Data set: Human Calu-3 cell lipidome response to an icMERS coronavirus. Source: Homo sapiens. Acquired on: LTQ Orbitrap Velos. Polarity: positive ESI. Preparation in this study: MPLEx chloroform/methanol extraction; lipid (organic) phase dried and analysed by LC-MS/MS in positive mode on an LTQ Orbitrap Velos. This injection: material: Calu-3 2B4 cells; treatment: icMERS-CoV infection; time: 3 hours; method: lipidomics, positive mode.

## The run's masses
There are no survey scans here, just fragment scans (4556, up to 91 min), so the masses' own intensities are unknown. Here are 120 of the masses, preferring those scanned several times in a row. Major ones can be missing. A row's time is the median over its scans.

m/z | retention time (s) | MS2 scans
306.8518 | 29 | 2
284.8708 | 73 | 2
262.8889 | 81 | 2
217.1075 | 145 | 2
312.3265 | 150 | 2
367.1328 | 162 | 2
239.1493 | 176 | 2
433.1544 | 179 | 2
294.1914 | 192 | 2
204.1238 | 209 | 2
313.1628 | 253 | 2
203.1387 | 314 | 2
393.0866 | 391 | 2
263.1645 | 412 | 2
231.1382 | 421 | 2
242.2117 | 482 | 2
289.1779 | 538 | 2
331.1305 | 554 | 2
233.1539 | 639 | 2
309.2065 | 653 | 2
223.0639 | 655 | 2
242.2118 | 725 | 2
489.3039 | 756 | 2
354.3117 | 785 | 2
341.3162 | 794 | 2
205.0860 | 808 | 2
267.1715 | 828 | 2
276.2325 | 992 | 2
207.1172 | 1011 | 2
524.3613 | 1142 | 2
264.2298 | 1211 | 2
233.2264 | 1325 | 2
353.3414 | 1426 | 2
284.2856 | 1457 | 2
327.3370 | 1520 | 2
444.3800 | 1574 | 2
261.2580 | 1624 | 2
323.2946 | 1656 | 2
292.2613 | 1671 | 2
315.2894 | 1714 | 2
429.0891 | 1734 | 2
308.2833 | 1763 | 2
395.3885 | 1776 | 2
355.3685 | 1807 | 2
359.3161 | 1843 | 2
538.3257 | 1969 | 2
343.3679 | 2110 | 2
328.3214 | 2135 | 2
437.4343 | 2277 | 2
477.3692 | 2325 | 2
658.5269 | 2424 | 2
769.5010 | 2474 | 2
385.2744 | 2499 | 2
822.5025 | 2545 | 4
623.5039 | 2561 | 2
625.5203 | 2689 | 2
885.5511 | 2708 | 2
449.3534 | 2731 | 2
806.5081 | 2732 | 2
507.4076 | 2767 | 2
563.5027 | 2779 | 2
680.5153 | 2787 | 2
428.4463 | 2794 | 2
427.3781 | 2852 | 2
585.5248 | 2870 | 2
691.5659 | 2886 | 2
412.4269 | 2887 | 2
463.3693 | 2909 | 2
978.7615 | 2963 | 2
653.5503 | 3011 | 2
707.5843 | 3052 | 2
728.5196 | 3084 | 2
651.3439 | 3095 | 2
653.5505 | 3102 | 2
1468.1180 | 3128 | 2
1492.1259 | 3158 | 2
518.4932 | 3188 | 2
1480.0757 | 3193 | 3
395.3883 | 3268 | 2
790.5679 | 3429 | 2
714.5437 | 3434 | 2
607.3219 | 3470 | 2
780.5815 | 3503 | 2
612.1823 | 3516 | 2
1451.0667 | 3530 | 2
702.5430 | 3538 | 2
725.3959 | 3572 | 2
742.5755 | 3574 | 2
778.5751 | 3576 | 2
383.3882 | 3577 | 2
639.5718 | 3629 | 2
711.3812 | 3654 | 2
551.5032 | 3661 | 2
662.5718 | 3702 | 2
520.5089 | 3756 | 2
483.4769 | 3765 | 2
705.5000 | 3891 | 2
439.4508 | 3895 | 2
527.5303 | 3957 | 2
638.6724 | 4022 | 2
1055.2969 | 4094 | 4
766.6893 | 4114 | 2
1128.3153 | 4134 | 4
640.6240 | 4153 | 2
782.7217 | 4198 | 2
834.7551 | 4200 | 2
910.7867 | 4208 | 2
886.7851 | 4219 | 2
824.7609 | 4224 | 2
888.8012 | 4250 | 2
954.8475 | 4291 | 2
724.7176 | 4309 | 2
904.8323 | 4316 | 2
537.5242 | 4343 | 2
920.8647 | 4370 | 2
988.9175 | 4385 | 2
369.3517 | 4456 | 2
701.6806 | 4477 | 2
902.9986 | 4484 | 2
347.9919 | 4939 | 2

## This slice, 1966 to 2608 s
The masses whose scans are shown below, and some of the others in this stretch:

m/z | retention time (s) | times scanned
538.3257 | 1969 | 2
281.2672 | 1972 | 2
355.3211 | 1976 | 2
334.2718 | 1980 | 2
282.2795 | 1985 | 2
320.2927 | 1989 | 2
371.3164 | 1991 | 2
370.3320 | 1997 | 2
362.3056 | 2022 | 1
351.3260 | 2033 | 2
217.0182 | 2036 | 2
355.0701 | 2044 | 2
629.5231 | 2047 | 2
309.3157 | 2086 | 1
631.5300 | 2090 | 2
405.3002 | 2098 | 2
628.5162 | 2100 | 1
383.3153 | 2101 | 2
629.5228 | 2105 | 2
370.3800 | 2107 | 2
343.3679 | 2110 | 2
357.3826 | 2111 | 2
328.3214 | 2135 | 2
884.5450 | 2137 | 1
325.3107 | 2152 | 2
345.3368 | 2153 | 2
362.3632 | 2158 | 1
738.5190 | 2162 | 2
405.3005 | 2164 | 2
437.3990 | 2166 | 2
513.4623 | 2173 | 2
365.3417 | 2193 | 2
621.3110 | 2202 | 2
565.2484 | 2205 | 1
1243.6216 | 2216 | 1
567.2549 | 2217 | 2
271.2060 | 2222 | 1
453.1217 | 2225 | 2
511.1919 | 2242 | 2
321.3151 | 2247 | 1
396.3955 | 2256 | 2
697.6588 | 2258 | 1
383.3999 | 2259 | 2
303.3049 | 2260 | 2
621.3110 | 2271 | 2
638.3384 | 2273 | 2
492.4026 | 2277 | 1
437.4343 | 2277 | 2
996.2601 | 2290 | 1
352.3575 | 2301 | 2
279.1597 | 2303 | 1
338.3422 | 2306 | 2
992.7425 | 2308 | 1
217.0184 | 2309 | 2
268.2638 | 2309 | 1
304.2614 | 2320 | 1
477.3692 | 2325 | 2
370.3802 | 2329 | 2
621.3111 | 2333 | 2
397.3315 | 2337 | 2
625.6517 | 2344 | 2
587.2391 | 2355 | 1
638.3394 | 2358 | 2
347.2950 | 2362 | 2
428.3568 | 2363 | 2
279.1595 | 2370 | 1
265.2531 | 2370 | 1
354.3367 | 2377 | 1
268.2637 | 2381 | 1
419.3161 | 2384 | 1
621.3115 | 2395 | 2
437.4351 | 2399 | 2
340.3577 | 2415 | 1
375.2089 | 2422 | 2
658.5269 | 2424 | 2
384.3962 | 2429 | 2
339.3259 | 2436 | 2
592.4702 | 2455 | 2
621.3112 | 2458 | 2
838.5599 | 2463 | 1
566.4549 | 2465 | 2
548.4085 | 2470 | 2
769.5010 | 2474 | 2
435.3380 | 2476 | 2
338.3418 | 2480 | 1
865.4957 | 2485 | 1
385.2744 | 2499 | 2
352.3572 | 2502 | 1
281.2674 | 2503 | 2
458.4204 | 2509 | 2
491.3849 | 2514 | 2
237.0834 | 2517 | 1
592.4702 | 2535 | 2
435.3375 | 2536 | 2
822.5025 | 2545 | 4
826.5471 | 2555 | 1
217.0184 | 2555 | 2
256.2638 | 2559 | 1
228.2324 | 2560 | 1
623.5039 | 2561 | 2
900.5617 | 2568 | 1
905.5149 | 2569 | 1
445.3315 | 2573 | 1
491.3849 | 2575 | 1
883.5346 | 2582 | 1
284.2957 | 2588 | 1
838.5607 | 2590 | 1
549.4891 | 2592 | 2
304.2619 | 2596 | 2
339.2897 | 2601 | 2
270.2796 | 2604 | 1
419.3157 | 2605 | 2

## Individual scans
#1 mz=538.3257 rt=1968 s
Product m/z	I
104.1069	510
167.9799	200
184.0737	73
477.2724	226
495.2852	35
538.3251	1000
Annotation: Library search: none. Ranked ion formulas (unconfirmed): C29H45N3NaO5+, score 0.13. Fragments with one fitting formula: 104.1069 C5H14NO+. Often a marker: 104.1069 (choline); isomers are possible.

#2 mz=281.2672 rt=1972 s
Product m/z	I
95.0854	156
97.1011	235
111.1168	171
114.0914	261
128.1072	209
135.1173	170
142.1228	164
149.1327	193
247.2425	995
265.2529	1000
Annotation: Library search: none. No confident formula.

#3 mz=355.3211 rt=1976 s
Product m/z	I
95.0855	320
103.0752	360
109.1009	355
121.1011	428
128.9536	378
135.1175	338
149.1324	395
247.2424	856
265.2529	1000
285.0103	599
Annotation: Likely formula C22H42O3 ([M+H]+, ion C22H43O3+).
Candidates for C22H42O3 [M+H]+, with the chance of each:
2-hydroxybutyl (Z)-octadec-9-enoate, CCCCCCCCC=CCCCCCCCC(=O)OCC(O)CC, p=0.21
3-hydroxybutyl (Z)-octadec-9-enoate, CCCCCCCCC=CCCCCCCCC(=O)OCCC(C)O, p=0.03
something else, p=0.76
Peaks:
95.0855 C7H11+
103.0752 C5H11O2+
109.1009 C8H13+
121.1011 C9H13+
135.1175 C10H15+
149.1324 C11H17+
265.2529 C18H33O+ (loss of C4H10O2)

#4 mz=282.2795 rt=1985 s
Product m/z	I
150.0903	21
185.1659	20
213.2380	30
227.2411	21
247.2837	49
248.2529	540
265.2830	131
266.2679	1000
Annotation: Tentative composition C18H36NO+. A better scan would help confirm this. Much of the strong signal is not assigned to this ion.

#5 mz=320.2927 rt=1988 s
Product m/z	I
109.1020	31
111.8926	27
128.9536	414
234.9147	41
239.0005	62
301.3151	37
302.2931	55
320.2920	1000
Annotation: Tentative composition C19H39NNaO+. This ion alone may not settle the call.

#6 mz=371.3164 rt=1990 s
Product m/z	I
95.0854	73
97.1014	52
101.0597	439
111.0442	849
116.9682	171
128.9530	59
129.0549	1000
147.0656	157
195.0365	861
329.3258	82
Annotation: Likely Di(2-ethylhexyl) adipate, CCCCC(CC)COC(=O)CCCCC(=O)OCC(CC)CCCC (C22H42O4, [M+H]+). Likely class: Fatty Acyls.
Candidates for C22H42O4 [M+H]+, with the chance of each:
Di(2-ethylhexyl) adipate, CCCCC(CC)COC(=O)CCCCC(=O)OCC(CC)CCCC, p=0.78
Dioctyl adipate, CCCCCCCCOC(=O)CCCCC(=O)OCCCCCCCC, p=0.05
something else, p=0.17
Peaks:
95.0854 C7H11+
97.1014 C7H13+
101.0597 C5H9O2+
111.0442 C6H7O2+
129.0549 C6H9O3+
147.0656 C6H11O4+

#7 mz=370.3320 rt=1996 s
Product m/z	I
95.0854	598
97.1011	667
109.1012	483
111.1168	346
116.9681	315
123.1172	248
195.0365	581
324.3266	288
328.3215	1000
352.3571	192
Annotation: Likely formula C22H43NO3 ([M+H]+, ion C22H44NO3+).
Candidates for C22H43NO3 [M+H]+, with the chance of each:
2-acetamidoicosanoic acid, CCCCCCCCCCCCCCCCCCC(NC(C)=O)C(=O)O, p=0.19
something else, p=0.81
Peaks:
95.0854 C7H11+
97.1011 C7H13+
109.1012 C8H13+
111.1168 C8H15+
123.1172 C9H15+
324.3266 C21H42NO+ (loss of CH2O2)
328.3215 C20H42NO2+ (loss of C2H2O)

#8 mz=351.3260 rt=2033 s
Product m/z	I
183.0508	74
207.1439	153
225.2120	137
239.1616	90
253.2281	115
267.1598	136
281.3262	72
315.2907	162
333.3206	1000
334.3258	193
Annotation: Ion formula C23H43O2+; adduct and structure open. A better scan would help confirm this.

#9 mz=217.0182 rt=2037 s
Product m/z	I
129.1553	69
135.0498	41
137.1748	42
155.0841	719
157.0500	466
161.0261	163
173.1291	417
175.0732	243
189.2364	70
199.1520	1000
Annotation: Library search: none. No confident formula. Fragments with one fitting formula: 157.0500 C7H9O4+.

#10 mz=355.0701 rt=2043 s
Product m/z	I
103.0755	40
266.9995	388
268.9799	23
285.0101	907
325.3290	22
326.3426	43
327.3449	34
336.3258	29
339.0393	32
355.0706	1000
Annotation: Likely siloxane background ion.

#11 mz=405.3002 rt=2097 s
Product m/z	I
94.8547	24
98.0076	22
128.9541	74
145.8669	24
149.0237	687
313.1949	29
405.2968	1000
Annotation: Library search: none. Ranked ion formulas (unconfirmed): C25H41O4+, score 0.40.

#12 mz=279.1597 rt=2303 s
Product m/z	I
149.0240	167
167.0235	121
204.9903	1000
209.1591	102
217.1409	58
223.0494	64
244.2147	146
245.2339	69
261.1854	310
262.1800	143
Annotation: Ion formula C16H23O4+; adduct and structure open. A better scan would help confirm this. Much of the strong signal is not assigned to this ion.

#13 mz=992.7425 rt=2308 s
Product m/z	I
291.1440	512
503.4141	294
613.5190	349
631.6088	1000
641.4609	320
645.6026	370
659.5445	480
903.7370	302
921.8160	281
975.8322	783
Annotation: Tentative composition C57H102NO12+. A better scan would help confirm this.

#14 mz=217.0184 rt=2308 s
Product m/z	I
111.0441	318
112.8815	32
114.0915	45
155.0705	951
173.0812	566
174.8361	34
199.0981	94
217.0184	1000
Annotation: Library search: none. No confident formula. Fragments with one fitting formula: 111.0441 C6H7O2+.

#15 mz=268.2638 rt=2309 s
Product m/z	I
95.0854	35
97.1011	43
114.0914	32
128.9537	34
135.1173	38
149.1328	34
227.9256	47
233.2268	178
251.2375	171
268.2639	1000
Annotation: Tentatively the lipid FA 17:1 amide (C17H33NO, [M+H]+).
Peaks:
95.0854 C7H11+
97.1011 C7H13+
114.0914 C6H12NO+
135.1173 C10H15+
233.2268 C17H29+ (loss of H2O + NH3)
251.2375 C17H31O+ (loss of NH3)
268.2639 C17H34NO+ precursor

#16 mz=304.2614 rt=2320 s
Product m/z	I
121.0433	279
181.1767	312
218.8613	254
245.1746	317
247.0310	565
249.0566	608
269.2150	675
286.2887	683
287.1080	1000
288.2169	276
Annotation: Tentative composition C18H35NNaO+. This ion alone may not settle the call. Much of the strong signal is not assigned to this ion.

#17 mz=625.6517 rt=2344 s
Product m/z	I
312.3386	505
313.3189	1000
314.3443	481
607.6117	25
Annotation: Tentative composition C40H83N2O2+. The selected precursor is its M+2 isotope peak.

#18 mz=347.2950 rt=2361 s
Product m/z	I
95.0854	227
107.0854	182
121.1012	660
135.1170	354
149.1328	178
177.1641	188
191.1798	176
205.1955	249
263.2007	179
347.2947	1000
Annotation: Tentatively the lipid FA 22:4 methyl ester (C23H38O2, [M+H]+).
Peaks:
95.0854 C7H11+
107.0854 C8H11+
121.1012 C9H13+
135.1170 C10H15+
149.1328 C11H17+
177.1641 C13H21+
191.1798 C14H23+
205.1955 C15H25+
263.2007 C17H27O2+ (loss of C6H12)
347.2947 C23H39O2+ precursor

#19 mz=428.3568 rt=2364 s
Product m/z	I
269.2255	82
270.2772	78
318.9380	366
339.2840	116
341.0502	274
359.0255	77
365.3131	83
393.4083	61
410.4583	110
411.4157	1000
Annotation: Ion formula C25H50NO2S+; adduct and structure open. A better scan would help confirm this. Much of the strong signal is not assigned to this ion.

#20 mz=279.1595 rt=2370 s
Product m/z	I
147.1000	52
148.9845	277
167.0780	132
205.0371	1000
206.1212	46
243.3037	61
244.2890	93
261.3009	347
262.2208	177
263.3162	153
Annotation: Ion formula C16H23O4+; adduct and structure open. A better scan would help confirm this. Much of the strong signal is not assigned to this ion.

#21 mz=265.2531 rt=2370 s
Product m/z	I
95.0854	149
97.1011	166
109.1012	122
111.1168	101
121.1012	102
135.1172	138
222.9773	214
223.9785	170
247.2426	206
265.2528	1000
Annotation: Ion formula C18H33O+; adduct and structure open.
Peaks:
95.0854 C7H11+
97.1011 C7H13+
109.1012 C8H13+
111.1168 C8H15+
121.1012 C9H13+
135.1172 C10H15+
247.2426 C18H31+ (loss of H2O)
265.2528 C18H33O+ precursor

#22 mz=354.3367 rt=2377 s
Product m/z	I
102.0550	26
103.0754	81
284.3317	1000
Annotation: Likely formula C22H43NO2 ([M+H]+, ion C22H44NO2+).
Peaks:
103.0754 C5H11O2+
284.3317 C19H42N+ (loss of C3H2O2)

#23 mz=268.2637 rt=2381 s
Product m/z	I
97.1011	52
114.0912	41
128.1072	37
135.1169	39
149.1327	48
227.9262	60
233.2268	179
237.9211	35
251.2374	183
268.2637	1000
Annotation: Tentatively the lipid FA 17:1 amide (C17H33NO, [M+H]+).
Peaks:
97.1011 C7H13+
114.0912 C6H12NO+
128.1072 C7H14NO+
135.1169 C10H15+
233.2268 C17H29+ (loss of H2O + NH3)
251.2374 C17H31O+ (loss of NH3)
268.2637 C17H34NO+ precursor

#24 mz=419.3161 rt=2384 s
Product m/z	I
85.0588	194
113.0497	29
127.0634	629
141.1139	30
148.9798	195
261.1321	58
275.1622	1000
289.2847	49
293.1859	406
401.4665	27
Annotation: Tentative composition C26H43O4+. A better scan would help confirm this. Much of the strong signal is not assigned to this ion.

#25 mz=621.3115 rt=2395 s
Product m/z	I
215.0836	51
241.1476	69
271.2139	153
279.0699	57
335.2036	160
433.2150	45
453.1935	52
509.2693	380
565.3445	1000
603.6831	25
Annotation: Ion formula C33H51O7P2+; adduct and structure open. A better scan would help confirm this. Much of the strong signal is not assigned to this ion.

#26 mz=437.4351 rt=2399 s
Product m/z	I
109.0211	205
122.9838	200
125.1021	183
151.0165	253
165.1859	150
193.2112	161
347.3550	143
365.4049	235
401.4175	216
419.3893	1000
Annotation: Ion formula C29H57O2+; adduct and structure open. A better scan would help confirm this. Much of the strong signal is not assigned to this ion.

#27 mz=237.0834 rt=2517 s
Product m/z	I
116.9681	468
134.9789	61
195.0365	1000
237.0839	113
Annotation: Likely inorganic or metal-containing ion.

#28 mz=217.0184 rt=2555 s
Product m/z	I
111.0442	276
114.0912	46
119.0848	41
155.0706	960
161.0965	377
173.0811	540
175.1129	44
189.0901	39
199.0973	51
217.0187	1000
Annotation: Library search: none. No confident formula. Fragments with one fitting formula: 111.0442 C6H7O2+.

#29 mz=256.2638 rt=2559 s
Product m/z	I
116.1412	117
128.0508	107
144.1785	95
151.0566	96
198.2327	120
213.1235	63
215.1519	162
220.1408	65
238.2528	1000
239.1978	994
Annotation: Tentative composition C16H34NO+.

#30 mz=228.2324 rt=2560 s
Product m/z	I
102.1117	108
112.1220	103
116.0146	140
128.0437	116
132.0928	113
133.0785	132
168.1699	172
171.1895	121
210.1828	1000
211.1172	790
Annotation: Tentative composition C14H30NO+. A better scan would help confirm this.

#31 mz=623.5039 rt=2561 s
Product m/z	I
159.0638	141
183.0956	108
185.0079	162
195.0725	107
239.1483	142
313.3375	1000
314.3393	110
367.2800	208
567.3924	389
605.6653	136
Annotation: Ion formula C41H67O4+; adduct and structure open. A better scan would help confirm this. Much of the strong signal is not assigned to this ion.

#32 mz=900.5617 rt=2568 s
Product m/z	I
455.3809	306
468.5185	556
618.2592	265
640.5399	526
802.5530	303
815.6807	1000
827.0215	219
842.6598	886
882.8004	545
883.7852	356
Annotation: Tentative composition C47H83NO13P+. This ion alone may not settle the call.

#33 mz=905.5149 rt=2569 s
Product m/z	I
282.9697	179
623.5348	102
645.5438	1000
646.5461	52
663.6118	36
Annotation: Tentatively the lipid PI 38:6 (C47H79O13P, [M+Na]+). A better scan would help confirm this.

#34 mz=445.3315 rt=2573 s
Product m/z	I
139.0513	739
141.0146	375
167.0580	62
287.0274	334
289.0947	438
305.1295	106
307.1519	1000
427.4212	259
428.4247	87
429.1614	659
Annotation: Tentative composition C28H45O4+. A better scan would help confirm this. Much of the strong signal is not assigned to this ion.

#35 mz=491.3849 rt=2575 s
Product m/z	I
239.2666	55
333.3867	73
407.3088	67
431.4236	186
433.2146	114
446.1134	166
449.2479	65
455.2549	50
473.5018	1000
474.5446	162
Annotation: Tentative composition C29H51N2O4+. A better scan would help confirm this. Much of the strong signal is not assigned to this ion.

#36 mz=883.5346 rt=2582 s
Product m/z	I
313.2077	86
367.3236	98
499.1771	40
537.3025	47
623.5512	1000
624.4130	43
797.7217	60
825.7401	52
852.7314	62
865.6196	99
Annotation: Probably PI 38:6, C47H79O13P, as [M+H]+. A better scan would help confirm this.
Peaks:
537.3025 C22H50O12P+
623.5512 C39H76O3P+

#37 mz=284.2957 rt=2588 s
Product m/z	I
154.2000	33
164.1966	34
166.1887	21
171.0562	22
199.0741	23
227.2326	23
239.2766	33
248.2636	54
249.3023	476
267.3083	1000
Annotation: Tentative composition C18H38NO+. A better scan would help confirm this. Much of the strong signal is not assigned to this ion.

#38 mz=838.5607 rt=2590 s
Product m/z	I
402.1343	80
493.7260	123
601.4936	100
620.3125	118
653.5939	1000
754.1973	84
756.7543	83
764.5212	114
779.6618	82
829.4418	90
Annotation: Tentative composition C46H81NO10P+.

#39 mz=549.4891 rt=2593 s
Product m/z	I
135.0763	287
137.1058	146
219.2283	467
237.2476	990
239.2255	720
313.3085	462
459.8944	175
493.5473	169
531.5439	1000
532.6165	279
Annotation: Ion formula C35H65O4+; adduct and structure open. A better scan would help confirm this.

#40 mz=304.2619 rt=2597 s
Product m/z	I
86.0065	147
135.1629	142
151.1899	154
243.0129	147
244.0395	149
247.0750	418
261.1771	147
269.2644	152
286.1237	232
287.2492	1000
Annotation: Ion formula C18H35NNaO+; adduct and structure open. This ion alone may not settle the call.

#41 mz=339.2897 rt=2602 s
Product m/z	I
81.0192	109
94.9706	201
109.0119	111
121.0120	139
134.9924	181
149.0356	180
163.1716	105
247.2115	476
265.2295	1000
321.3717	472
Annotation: Tentative composition C21H39O3+. A better scan would help confirm this. Much of the strong signal is not assigned to this ion.

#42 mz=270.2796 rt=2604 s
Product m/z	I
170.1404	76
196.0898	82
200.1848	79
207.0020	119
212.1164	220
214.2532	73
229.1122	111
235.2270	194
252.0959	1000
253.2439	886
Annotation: Tentative composition C17H36NO+. A better scan would help confirm this.

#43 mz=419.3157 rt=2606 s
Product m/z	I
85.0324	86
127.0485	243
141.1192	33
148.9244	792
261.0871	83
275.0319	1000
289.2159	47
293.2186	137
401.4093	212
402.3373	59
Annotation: Ion formula C26H43O4+; adduct and structure open. A better scan would help confirm this. Much of the strong signal is not assigned to this ion.

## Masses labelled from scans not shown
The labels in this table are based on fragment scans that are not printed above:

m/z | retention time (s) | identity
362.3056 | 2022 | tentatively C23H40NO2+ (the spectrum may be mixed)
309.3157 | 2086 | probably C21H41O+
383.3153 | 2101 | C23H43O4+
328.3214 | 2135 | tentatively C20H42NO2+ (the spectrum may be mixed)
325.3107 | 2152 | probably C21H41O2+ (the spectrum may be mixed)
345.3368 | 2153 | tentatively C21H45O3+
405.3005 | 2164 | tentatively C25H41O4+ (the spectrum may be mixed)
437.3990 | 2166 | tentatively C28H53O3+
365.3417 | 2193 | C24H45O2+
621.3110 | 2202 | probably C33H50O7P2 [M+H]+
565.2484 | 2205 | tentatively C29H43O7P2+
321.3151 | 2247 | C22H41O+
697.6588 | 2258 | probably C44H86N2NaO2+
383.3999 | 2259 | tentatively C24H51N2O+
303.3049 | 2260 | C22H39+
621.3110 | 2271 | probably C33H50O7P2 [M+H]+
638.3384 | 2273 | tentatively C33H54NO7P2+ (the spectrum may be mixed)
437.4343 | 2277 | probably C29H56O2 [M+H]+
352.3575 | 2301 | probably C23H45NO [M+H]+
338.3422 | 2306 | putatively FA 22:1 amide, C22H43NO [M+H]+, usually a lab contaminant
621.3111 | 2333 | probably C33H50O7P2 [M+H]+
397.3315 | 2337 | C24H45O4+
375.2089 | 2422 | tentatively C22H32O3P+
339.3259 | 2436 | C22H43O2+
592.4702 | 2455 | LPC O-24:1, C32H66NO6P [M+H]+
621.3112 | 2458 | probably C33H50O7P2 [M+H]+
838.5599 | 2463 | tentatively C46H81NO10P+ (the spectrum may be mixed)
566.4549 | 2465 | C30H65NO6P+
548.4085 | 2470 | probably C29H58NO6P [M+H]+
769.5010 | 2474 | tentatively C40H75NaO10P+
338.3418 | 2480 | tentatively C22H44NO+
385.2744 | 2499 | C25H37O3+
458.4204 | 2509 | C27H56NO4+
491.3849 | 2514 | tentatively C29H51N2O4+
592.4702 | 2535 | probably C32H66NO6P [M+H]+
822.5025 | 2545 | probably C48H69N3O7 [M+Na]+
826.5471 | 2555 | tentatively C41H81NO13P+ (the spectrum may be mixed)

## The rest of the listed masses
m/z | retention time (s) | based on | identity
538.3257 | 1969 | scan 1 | not assigned
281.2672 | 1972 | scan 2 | not assigned
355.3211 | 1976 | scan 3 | probably C22H42O3 [M+H]+
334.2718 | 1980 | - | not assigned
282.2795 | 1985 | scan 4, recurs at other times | tentatively C18H36NO+ (the spectrum may be mixed) (perhaps background, or a peak's tail)
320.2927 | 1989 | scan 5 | tentatively C19H39NNaO+
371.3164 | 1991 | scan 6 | likely Di(2-ethylhexyl) adipate, C22H42O4 [M+H]+, usually a lab contaminant
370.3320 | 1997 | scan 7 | probably C22H43NO3 [M+H]+
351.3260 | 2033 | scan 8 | probably C23H43O2+
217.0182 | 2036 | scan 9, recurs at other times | not assigned (perhaps background, or a peak's tail)
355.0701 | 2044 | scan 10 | probably a siloxane background ion
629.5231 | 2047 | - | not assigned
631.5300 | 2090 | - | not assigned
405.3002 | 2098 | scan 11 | not assigned
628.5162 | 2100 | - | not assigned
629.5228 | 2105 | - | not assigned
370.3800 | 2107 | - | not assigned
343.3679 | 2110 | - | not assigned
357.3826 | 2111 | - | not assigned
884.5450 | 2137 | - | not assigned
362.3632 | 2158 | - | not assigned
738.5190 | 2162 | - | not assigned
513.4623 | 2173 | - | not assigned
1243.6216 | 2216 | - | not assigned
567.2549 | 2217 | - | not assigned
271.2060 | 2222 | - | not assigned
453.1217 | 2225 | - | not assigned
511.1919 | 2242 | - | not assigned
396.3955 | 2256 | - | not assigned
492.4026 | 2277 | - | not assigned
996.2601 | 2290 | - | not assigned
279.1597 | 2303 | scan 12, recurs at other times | probably C16H23O4+ (the spectrum may be mixed) (perhaps background, or a peak's tail)
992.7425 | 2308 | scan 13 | tentatively C57H102NO12+
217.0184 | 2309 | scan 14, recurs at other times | not assigned (perhaps background, or a peak's tail)
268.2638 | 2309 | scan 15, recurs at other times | tentatively FA 17:1 amide, C17H33NO [M+H]+, usually a lab contaminant (perhaps background, or a peak's tail)
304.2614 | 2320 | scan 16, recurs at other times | tentatively C18H35NNaO+ (the spectrum may be mixed) (perhaps background, or a peak's tail)
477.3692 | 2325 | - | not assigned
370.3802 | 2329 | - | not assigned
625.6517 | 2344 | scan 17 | perhaps an isotope peak of C40H83N2O2+
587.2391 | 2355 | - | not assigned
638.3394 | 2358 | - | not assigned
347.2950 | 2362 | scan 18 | tentatively FA 22:4 methyl ester, C23H38O2 [M+H]+
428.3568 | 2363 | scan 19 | probably C25H50NO2S+ (the spectrum may be mixed)
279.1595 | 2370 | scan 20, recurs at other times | probably C16H23O4+ (the spectrum may be mixed) (perhaps background, or a peak's tail)
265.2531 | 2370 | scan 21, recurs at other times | C18H33O+ (perhaps background, or a peak's tail)
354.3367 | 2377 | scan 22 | probably C22H43NO2 [M+H]+
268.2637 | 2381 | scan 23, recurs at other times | tentatively FA 17:1 amide, C17H33NO [M+H]+, usually a lab contaminant (perhaps background, or a peak's tail)
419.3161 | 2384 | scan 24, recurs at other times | tentatively C26H43O4+ (the spectrum may be mixed) (perhaps background, or a peak's tail)
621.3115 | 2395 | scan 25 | probably C33H51O7P2+ (the spectrum may be mixed)
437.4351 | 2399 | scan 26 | probably C29H57O2+ (the spectrum may be mixed)
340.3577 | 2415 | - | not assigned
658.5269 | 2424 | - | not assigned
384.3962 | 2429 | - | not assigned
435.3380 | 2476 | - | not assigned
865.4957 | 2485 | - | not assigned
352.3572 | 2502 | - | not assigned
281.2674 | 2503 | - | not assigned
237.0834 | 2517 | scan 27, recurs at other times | probably an inorganic or metal-containing ion (perhaps background, or a peak's tail)
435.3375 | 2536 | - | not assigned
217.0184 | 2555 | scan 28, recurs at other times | not assigned (perhaps background, or a peak's tail)
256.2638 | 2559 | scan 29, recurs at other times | tentatively C16H34NO+ (perhaps background, or a peak's tail)
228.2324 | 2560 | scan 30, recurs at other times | tentatively C14H30NO+ (perhaps background, or a peak's tail)
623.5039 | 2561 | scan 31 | probably C41H67O4+ (the spectrum may be mixed)
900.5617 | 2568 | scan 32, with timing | probably [M+NH4]+ of the molecule that gives 905.5149 (tentatively PI 38:6)
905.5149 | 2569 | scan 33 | tentatively PI 38:6, C47H79O13P [M+Na]+
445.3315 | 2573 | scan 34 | tentatively C28H45O4+ (the spectrum may be mixed)
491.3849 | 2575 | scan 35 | tentatively C29H51N2O4+ (the spectrum may be mixed)
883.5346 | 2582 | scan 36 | likely PI 38:6, C47H79O13P [M+H]+
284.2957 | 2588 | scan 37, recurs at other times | tentatively C18H38NO+ (the spectrum may be mixed) (perhaps background, or a peak's tail)
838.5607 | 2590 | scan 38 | tentatively C46H81NO10P+
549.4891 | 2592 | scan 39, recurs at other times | probably C35H65O4+ (perhaps background, or a peak's tail)
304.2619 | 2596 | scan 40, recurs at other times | probably C18H35NNaO+ (perhaps background, or a peak's tail)
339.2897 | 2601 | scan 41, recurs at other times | tentatively C21H39O3+ (the spectrum may be mixed) (perhaps background, or a peak's tail)
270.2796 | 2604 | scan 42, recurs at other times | tentatively C17H36NO+ (perhaps background, or a peak's tail)
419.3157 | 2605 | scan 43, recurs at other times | probably C26H43O4+ (the spectrum may be mixed) (perhaps background, or a peak's tail)

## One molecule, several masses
- At 2569 s, 2 masses probably come from one molecule, tentatively PI 38:6 (C47H79O13P): 905.5149 [M+Na]+ and 900.5617 [M+NH4]+.